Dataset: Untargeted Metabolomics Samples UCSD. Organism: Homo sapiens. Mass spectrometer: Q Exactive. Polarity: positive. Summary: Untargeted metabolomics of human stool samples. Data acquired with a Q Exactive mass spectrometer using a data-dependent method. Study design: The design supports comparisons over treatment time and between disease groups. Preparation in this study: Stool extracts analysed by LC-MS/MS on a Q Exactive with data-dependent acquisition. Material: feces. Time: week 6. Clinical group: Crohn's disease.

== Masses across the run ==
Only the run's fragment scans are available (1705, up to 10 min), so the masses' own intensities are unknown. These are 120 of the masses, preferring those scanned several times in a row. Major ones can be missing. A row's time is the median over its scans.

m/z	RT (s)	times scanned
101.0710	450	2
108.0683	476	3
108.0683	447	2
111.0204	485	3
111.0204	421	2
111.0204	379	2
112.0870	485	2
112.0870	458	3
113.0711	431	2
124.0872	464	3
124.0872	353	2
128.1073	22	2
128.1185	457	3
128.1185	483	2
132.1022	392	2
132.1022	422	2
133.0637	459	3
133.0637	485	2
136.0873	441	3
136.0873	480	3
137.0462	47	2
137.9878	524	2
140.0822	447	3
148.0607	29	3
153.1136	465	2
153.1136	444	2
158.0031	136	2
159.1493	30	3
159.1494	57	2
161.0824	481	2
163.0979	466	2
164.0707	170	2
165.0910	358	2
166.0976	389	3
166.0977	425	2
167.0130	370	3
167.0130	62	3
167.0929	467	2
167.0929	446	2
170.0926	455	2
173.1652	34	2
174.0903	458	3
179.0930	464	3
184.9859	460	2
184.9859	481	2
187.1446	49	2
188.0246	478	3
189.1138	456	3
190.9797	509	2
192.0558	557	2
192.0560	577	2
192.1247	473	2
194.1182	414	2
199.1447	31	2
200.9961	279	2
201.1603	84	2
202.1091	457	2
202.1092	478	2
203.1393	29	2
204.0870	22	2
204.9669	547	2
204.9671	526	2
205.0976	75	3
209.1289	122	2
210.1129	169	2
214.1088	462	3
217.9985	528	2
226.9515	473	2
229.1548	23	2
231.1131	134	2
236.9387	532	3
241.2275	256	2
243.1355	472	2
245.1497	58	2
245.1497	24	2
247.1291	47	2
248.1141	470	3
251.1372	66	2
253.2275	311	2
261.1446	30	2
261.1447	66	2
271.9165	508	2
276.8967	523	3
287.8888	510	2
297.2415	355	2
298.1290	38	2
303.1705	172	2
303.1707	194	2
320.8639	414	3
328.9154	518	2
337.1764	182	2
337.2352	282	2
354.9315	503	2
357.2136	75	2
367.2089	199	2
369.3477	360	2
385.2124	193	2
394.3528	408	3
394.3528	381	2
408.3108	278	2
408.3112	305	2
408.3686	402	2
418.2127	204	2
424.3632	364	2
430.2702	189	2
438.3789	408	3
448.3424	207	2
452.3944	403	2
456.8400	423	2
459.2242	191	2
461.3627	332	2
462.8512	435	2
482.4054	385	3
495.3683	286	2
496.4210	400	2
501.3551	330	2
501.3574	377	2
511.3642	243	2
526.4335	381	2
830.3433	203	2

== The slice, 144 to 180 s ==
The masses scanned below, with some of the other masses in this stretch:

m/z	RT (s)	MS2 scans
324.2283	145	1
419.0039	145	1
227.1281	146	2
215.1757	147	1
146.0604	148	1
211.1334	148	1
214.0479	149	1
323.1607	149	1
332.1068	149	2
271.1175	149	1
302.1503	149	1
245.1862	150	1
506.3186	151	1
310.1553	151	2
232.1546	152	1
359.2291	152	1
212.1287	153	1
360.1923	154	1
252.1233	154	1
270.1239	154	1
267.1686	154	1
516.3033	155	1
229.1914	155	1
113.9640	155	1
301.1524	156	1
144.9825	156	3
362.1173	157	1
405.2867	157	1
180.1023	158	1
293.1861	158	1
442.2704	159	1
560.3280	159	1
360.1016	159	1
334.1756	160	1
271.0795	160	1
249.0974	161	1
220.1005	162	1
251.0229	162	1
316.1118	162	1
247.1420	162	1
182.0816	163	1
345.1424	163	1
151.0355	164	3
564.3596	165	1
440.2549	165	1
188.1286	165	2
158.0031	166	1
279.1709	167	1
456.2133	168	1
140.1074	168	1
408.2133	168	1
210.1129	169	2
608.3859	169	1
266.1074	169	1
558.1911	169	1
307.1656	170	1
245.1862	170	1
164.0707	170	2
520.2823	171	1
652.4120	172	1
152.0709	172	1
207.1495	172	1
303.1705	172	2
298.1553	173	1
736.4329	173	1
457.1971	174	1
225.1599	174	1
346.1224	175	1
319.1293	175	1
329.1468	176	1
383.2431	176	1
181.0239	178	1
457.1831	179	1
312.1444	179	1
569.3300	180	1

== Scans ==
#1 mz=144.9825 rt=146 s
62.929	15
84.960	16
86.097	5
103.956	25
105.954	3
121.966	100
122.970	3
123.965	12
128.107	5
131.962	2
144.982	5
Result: Likely inorganic or metal-containing ion. (p = 0.80)

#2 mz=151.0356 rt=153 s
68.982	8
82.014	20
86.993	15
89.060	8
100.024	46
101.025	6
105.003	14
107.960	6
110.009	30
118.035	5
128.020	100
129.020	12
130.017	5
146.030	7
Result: Probably not a sample metabolite as such: magnesium adduct ion, MgC5H7N2O2+. (p = 0.79)

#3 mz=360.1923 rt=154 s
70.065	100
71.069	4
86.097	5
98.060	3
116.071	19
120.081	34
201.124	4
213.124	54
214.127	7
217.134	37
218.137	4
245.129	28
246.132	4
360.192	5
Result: [M+H]+ of C19H25N3O4; probably Phe-Pro-Pro, NC(Cc1ccccc1)C(=O)N1CCCC1C(=O)N1CCCC1C(=O)O or a near isomer. (p = 0.75). Class: Polypeptides.
Assigned peaks:
m/z 360.192 precursor
m/z 245.129 C14H17N2O2+
m/z 217.134 C13H17N2O+
m/z 213.124 C10H17N2O3+
m/z 120.081 C8H10N+
m/z 116.071 C5H10NO2+
m/z 86.097 C5H12N+
m/z 70.065 C4H8N+

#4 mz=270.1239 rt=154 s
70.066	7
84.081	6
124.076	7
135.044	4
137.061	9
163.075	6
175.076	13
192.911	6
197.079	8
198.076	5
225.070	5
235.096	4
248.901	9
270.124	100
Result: Tentative composition C15H16N3O2+.

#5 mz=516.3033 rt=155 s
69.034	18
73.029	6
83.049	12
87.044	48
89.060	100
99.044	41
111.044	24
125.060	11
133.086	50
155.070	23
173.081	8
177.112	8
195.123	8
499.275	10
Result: Tentative composition C22H46NO12+. (p = 0.69).
Candidates for C22H42O12 [M+NH4]+, with the chance of each:
OCCOCCOCCOCCOC1COC2C(OCCOCCOCCOCCO)COC12, p=0.28
O=C(CCCCC(=O)OCCOCCOCCOCCO)OCCOCCOCCOCCO, p=0.06
OCCOCCOCCOCCOCCOC1COC2C(OCCOCCOCCO)COC12 (in silico), p=0.03
none of these, p=0.63
Assigned peaks:
m/z 499.275 C22H43O12+ loss of NH3
m/z 195.123 C8H19O5+
m/z 177.112 C8H17O4+
m/z 173.081 C8H13O4+
m/z 155.070 C8H11O3+
m/z 133.086 C6H13O3+
m/z 125.060 C7H9O2+
m/z 111.044 C6H7O2+
m/z 99.044 C5H7O2+
m/z 89.060 C4H9O2+
m/z 87.044 C4H7O2+
m/z 83.049 C5H7O+
m/z 73.029 C3H5O2+
m/z 69.034 C4H5O+

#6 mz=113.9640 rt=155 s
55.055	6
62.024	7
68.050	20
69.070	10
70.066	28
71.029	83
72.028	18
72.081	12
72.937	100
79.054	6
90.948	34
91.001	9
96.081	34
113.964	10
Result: Probably not a sample metabolite as such: iron adduct ion, FeC2H4NO+. (p = 0.97)

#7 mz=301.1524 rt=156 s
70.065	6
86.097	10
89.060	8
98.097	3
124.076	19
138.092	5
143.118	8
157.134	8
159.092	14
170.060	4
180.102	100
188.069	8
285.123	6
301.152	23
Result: Likely formula C15H22N2O3 ([M+Na]+, ion C15H22N2NaO3+). (p = 0.78). Class: Carboxylic acids and derivatives.
Assigned peaks:
m/z 301.152 precursor
m/z 188.069 C9H11NNaO2+
m/z 180.102 C10H14NO2+
m/z 159.092 C10H11N2+
m/z 157.134 C8H17N2O+
m/z 143.118 C7H15N2O+
m/z 138.092 C8H12NO+
m/z 124.076 C7H10NO+
m/z 86.097 C5H12N+
m/z 70.065 C4H8N+

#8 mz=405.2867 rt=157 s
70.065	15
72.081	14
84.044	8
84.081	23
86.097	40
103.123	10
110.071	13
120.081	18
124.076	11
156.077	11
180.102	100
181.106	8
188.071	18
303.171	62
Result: Candidate ion formulas, none certain: C22H37N4O3+, score 0.62. The first would be C22H36N4O3 as [M+H]+. Assuming C22H37N4O3+: fragments: 303.171 C17H23N2O3+, 188.071 C11H10NO2+, 180.102 C10H14NO2+, 156.077 C6H10N3O2+, 124.076 C7H10NO+, 120.081 C8H10N+, 110.071 C5H8N3+, 103.123 C5H15N2+, 86.097 C5H12N+, 84.081 C5H10N+, 84.044 C4H6NO+, 72.081 C4H10N+, 70.065 C4H8N+.

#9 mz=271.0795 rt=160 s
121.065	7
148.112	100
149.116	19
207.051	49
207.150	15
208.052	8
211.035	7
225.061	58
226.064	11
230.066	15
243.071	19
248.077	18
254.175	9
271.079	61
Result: The ion is C10H16NaO7+. Another ion of the same compound would help confirm this. Much of the strong signal is not assigned to this ion.

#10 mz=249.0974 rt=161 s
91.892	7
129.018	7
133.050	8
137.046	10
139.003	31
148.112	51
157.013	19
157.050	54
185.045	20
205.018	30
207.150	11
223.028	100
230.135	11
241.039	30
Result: Likely formula C10H16O7 ([M+H]+, ion C10H17O7+). Much of the strong signal is not assigned to this ion.

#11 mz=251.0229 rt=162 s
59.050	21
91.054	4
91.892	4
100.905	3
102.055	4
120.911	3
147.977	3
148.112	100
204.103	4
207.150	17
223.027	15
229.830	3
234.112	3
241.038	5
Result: Mass differences fit CO to 223.027. Small ions: 59.050 C3H7O+.

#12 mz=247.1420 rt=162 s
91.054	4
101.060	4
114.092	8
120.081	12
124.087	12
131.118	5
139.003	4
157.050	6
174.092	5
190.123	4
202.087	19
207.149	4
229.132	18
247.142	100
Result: Mass differences fit H2O to 229.132. Small ions: 131.118 C6H15N2O+, 124.087 C6H10N3+, 120.081 C8H10N+, 114.092 C6H12NO+, 101.060 C5H9O2+, 91.054 C7H7+. Commonly read as 120.081 (phenylalanine immonium), 91.054 (benzyl or tropylium), though other structures fit.

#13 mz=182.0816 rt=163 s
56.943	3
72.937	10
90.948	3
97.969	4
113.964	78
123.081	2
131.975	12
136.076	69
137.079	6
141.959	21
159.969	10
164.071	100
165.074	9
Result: Tentative composition C9H12NO3+. (p = 0.68).
Candidates for C9H11NO3 [M+H]+, with the chance of each:
Tyrosine, NC(Cc1ccc(O)cc1)C(=O)O, p=0.12
none of these, p=0.88
Assigned peaks:
m/z 164.071 C9H10NO2+ loss of H2O
m/z 136.076 C8H10NO+ loss of CH2O2

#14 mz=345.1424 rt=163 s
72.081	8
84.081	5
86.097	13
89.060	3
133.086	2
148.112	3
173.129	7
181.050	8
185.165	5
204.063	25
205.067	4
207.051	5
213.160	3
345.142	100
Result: Tentative composition C16H22N2NaO5+. (p = 0.58).
Assigned peaks:
m/z 345.142 precursor
m/z 207.051 C8H10NNaO4+•
m/z 204.063 C9H11NNaO3+
m/z 181.050 C9H9O4+
m/z 173.129 C8H17N2O2+
m/z 148.112 C10H14N+
m/z 133.086 C6H13O3+
m/z 89.060 C4H9O2+
m/z 86.097 C5H12N+
m/z 84.081 C5H10N+
m/z 72.081 C4H10N+

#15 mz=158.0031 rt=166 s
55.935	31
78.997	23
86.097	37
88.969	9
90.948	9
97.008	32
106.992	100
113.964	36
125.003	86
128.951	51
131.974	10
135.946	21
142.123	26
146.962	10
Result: No confident match or formula.

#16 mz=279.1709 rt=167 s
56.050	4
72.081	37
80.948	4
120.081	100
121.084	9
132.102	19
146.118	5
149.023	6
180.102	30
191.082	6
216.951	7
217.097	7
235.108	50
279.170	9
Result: Likely formula C15H22N2O3 ([M+H]+, ion C15H23N2O3+). (p = 0.96).
Candidates for C15H22N2O3 [M+H]+, with the chance of each:
COC(=O)C(Cc1ccccc1)NC(=O)C(N)C(C)C, p=0.20
none of these, p=0.80
Assigned peaks:
m/z 279.170 precursor
m/z 235.108 C12H15N2O3+ loss of C3H8
m/z 217.097 C12H13N2O2+
m/z 191.082 C10H11N2O2+ loss of C5H12O
m/z 180.102 C10H14NO2+ loss of C5H9NO
m/z 149.023 C8H5O3+
m/z 146.118 C7H16NO2+
m/z 132.102 C6H14NO2+
m/z 120.081 C8H10N+
m/z 72.081 C4H10N+
m/z 56.050 C3H6N+

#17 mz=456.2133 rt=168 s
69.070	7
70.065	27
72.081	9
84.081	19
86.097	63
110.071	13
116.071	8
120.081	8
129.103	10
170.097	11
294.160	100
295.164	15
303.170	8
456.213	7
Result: Mass differences fit C6H10O5 to 294.160. Candidate ion formulas, none certain: C24H30N3O6+, score 0.72. The first would be C24H29N3O6 as [M+H]+. Assuming C24H30N3O6+: fragments: 303.170 C17H23N2O3+, 294.160 C18H20N3O+, 170.097 C12H12N+, 129.103 C6H13N2O+, 120.081 C8H10N+, 116.071 C5H10NO2+, 110.071 C5H8N3+, 86.097 C5H12N+, 84.081 C5H10N+, 72.081 C4H10N+, 70.065 C4H8N+, 69.070 C5H9+.

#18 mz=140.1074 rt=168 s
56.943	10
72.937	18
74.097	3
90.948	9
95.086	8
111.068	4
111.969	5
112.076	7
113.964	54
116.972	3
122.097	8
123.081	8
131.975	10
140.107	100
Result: Tentative composition C8H14NO+. Another ion of the same compound would help confirm this.

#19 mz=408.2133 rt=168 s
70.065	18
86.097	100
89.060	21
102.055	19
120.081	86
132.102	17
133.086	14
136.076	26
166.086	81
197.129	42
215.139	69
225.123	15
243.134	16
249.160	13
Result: Tentatively Glu-Ile-Phe, CCC(C)C(NC(=O)C(N)CCC(=O)O)C(=O)NC(Cc1ccccc1)C(=O)O or a related isomer (C20H29N3O6, [M+H]+). (p = 0.53). Class: Polypeptides.
Assigned peaks:
m/z 249.160 C14H21N2O2+
m/z 243.134 C11H19N2O4+
m/z 225.123 C11H17N2O3+
m/z 215.139 C10H19N2O3+
m/z 197.129 C10H17N2O2+
m/z 166.086 C9H12NO2+
m/z 136.076 C8H10NO+
m/z 133.086 C6H13O3+
m/z 132.102 C6H14NO2+
m/z 120.081 C8H10N+
m/z 102.055 C4H8NO2+
m/z 89.060 C4H9O2+
m/z 86.097 C5H12N+
m/z 70.065 C4H8N+

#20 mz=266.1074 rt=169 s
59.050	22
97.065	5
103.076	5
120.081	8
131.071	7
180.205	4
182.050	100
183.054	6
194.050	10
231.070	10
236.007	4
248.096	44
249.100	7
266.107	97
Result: [M+H]+ of C11H15N5OS, probably CSc1nc(NCC=C(C)CO)c2[nH]cnc2n1. (p = 0.76). Class: Imidazopyrimidines.
Candidates for C11H15N5OS [M+H]+, with the chance of each:
CSc1nc(NCC=C(C)CO)c2[nH]cnc2n1, p=0.76
none of these, p=0.24
Assigned peaks:
m/z 266.107 precursor
m/z 248.096 C11H14N5S+ loss of H2O
m/z 231.070 C11H11N4S+ loss of H2O + NH3
m/z 194.050 C7H8N5S+ (*CNc1nc(SC)nc2nc[nH]c12)
m/z 182.050 C6H8N5S+ (*Nc1nc(SC)nc2nc[nH]c12)
m/z 120.081 C8H10N+
m/z 97.065 C6H9O+
m/z 59.050 C3H7O+

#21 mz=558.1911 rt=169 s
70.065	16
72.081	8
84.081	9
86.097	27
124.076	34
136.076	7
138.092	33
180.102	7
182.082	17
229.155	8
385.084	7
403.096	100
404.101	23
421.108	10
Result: Small ions: 138.092 C8H12NO+, 136.076 C8H10NO+, 124.076 C7H10NO+, 86.097 C5H12N+, 84.081 C5H10N+, 72.081 C4H10N+, 70.065 C4H8N+. Commonly read as 86.097 (leucine or isoleucine immonium), 70.065 (proline immonium), though other structures fit. Candidate ion formulas, none certain: C27H32N3O8S+, score 0.22.

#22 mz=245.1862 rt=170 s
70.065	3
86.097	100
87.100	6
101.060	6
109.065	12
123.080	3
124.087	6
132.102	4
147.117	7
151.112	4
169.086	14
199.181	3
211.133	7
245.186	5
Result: Tentatively Leucylleucine, CC(C)CC(N)C(=O)NC(CC(C)C)C(=O)O or a related isomer (C12H24N2O3, [M+H]+). (p = 0.65).
Assigned peaks:
m/z 245.186 precursor
m/z 151.112 C10H15O+
m/z 147.117 C11H15+
m/z 132.102 C6H14NO2+
m/z 109.065 C7H9O+
m/z 101.060 C5H9O2+
m/z 86.097 C5H12N+

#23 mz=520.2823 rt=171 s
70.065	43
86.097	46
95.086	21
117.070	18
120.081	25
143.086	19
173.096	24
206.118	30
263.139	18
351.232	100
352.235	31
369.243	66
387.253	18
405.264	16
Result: Small ions: 143.086 C11H11+, 120.081 C8H10N+, 117.070 C9H9+, 95.086 C7H11+, 86.097 C5H12N+, 70.065 C4H8N+. Commonly read as 120.081 (phenylalanine immonium), 86.097 (leucine or isoleucine immonium), 70.065 (proline immonium), though other structures fit.

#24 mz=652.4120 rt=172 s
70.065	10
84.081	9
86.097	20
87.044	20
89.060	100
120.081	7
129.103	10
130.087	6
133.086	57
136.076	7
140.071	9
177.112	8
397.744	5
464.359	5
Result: Tentative composition C28H62NO15+. (p = 0.90).
Assigned peaks:
m/z 177.112 C8H17O4+
m/z 133.086 C6H13O3+
m/z 89.060 C4H9O2+
m/z 87.044 C4H7O2+

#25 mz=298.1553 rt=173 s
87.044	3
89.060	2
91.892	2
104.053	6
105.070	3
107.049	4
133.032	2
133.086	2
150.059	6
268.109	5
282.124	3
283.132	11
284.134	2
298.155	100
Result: Likely formula C17H19N3O2 ([M+H]+, ion C17H20N3O2+). (p = 0.80).
Assigned peaks:
m/z 298.155 precursor
m/z 283.132 C16H17N3O2+•
m/z 282.124 C16H16N3O2+ loss of CH4
m/z 268.109 C15H14N3O2+ loss of C2H6
m/z 107.049 C7H7O+
m/z 105.070 C8H9+
m/z 87.044 C4H7O2+

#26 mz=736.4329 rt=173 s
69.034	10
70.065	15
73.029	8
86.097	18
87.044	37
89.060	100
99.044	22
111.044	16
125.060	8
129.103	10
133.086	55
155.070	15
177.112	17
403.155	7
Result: Likely formula C32H62O17 ([M+NH4]+, ion C32H66NO17+). (p = 0.84).
Candidates for C32H62O17 [M+NH4]+, with the chance of each:
OCCOCCOCCOCCOCCOCCOCCOC1COC2C(OCCOCCOCCOCCOCCOCCO)COC12 (in silico), p=0.12
none of these, p=0.88
Assigned peaks:
m/z 403.155 C25H23O5+
m/z 177.112 C8H17O4+
m/z 155.070 C8H11O3+
m/z 133.086 C6H13O3+
m/z 125.060 C7H9O2+
m/z 111.044 C6H7O2+
m/z 99.044 C5H7O2+
m/z 89.060 C4H9O2+
m/z 87.044 C4H7O2+
m/z 73.029 C3H5O2+
m/z 69.034 C4H5O+

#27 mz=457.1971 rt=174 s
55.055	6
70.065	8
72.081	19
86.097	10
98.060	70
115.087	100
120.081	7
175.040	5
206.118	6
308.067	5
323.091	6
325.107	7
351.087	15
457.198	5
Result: Tentative composition C24H29N2O7+. Another ion of the same compound would help confirm this. (p = 0.57).
Assigned peaks:
m/z 457.198 precursor
m/z 325.107 C19H17O5+
m/z 323.091 C19H15O5+
m/z 206.118 C12H16NO2+
m/z 175.040 C10H7O3+
m/z 120.081 C8H10N+
m/z 115.087 C5H11N2O+
m/z 98.060 C5H8NO+
m/z 86.097 C5H12N+
m/z 72.081 C4H10N+
m/z 70.065 C4H8N+
m/z 55.055 C4H7+

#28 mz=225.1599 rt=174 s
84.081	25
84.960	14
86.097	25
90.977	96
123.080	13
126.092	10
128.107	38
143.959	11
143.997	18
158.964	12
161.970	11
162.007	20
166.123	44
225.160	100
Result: Tentative composition C12H21N2O2+.

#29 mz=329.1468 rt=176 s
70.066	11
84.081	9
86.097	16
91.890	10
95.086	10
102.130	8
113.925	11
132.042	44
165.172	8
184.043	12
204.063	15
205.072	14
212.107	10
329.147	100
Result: Tentative composition C16H22N2NaO4+. A better scan would help confirm this. (p = 0.82).
Assigned peaks:
m/z 329.147 precursor
m/z 212.107 C14H14NO+
m/z 205.072 C9H12NNaO3+•
m/z 204.063 C9H11NNaO3+
m/z 132.042 C6H7NNaO+
m/z 95.086 C7H11+
m/z 86.097 C5H12N+
m/z 84.081 C5H10N+
m/z 70.066 C4H8N+

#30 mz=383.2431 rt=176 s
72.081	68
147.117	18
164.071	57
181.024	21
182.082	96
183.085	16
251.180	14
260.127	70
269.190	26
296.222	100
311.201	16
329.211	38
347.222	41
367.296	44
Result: Mass differences fit 2 H2O to 347.222, 3 H2O to 329.211. Small ions: 147.117 C11H15+, 72.081 C4H10N+.

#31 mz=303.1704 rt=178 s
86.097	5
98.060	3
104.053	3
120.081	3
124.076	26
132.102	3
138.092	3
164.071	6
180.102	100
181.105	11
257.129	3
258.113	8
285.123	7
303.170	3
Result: Tentative composition C17H23N2O3+. (p = 0.53).
Assigned peaks:
m/z 303.170 precursor
m/z 258.113 C15H16NO3+ loss of C2H7N
m/z 180.102 C10H14NO2+
m/z 164.071 C9H10NO2+
m/z 124.076 C7H10NO+
m/z 86.097 C5H12N+

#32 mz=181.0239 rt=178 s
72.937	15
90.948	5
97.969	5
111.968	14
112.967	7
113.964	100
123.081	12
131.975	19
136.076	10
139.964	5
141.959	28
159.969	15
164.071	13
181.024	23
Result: Likely inorganic or metal-containing ion. (p = 0.80)

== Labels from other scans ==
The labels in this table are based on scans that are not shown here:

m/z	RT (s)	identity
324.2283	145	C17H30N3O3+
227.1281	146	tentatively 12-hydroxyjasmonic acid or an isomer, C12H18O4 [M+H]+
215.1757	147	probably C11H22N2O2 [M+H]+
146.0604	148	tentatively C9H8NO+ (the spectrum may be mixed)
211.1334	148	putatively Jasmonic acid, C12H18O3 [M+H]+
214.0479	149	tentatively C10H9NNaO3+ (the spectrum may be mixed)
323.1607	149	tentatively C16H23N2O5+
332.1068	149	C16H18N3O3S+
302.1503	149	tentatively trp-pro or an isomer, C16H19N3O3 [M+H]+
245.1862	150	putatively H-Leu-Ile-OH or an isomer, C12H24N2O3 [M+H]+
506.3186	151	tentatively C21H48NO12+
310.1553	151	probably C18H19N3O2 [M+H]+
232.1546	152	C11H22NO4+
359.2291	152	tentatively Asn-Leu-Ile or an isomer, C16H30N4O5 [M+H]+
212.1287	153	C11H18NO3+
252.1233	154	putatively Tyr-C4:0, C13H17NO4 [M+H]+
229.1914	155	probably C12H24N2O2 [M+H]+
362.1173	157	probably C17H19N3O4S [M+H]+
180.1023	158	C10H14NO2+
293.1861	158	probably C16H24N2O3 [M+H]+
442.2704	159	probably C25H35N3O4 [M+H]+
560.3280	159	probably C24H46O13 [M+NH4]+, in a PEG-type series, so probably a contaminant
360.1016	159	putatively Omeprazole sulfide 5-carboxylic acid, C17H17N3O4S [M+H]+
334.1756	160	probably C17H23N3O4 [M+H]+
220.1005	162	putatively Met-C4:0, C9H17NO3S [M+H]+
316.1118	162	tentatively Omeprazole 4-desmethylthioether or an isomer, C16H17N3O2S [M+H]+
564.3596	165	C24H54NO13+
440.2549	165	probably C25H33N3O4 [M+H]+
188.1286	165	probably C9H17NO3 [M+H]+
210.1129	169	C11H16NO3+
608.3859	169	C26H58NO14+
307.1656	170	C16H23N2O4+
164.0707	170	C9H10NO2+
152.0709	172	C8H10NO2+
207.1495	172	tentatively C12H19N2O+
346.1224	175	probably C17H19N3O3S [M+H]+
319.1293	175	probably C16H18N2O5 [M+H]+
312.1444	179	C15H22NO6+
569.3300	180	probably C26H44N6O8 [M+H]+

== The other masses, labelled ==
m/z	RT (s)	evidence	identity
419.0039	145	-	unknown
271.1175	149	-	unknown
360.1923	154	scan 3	likely Phe-Pro-Pro or an isomer, C19H25N3O4 [M+H]+
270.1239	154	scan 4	tentatively C15H16N3O2+
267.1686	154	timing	probably [M+Na]+ of the molecule that gives 245.1862 (putatively H-Leu-Ile-OH or an isomer)
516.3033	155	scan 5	tentatively C22H46NO12+, in a PEG-type series, so probably a contaminant
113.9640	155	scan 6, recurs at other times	probably an iron adduct ion (perhaps background, or a peak's tail)
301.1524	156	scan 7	probably C15H22N2O3 [M+Na]+
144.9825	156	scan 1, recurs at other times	probably an inorganic or metal-containing ion (perhaps background, or a peak's tail)
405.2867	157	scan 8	unknown
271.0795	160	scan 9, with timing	probably [M+Na]+ of the molecule that gives 249.0974 (C10H16O7)
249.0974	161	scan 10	probably C10H16O7 [M+H]+ (the spectrum may be mixed)
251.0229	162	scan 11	unknown
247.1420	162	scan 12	unknown
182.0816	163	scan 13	tentatively C9H12NO3+
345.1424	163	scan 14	tentatively C16H22N2NaO5+
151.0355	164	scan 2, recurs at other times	probably a magnesium adduct ion (perhaps background, or a peak's tail)
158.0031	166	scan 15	unknown
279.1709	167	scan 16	probably C15H22N2O3 [M+H]+
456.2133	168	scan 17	unknown
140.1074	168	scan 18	tentatively C8H14NO+
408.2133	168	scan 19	tentatively Glu-Ile-Phe or an isomer, C20H29N3O6 [M+H]+
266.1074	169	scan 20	likely CSc1nc(NCC=C(C)CO)c2[nH]cnc2n1, C11H15N5OS [M+H]+
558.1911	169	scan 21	unknown
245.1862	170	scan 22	tentatively Leucylleucine or an isomer, C12H24N2O3 [M+H]+
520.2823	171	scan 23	unknown
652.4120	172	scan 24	tentatively C28H62NO15+
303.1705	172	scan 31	tentatively C17H23N2O3+
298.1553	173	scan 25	probably C17H19N3O2 [M+H]+
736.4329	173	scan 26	probably C32H62O17 [M+NH4]+, in a PEG-type series, so probably a contaminant
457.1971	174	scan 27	tentatively C24H29N2O7+
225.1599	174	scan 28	tentatively C12H21N2O2+
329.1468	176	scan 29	tentatively C16H22N2NaO4+
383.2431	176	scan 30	unknown
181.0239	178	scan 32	probably an inorganic or metal-containing ion
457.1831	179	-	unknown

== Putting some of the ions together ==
- At 150 s, 2 masses probably come from one molecule, putatively H-Leu-Ile-OH or an isomer (C12H24N2O3): 245.1862 [M+H]+ and 267.1686 [M+Na]+.
- At 161 s, 2 masses probably come from one molecule, C10H16O7: 249.0974 [M+H]+ and 271.0795 [M+Na]+.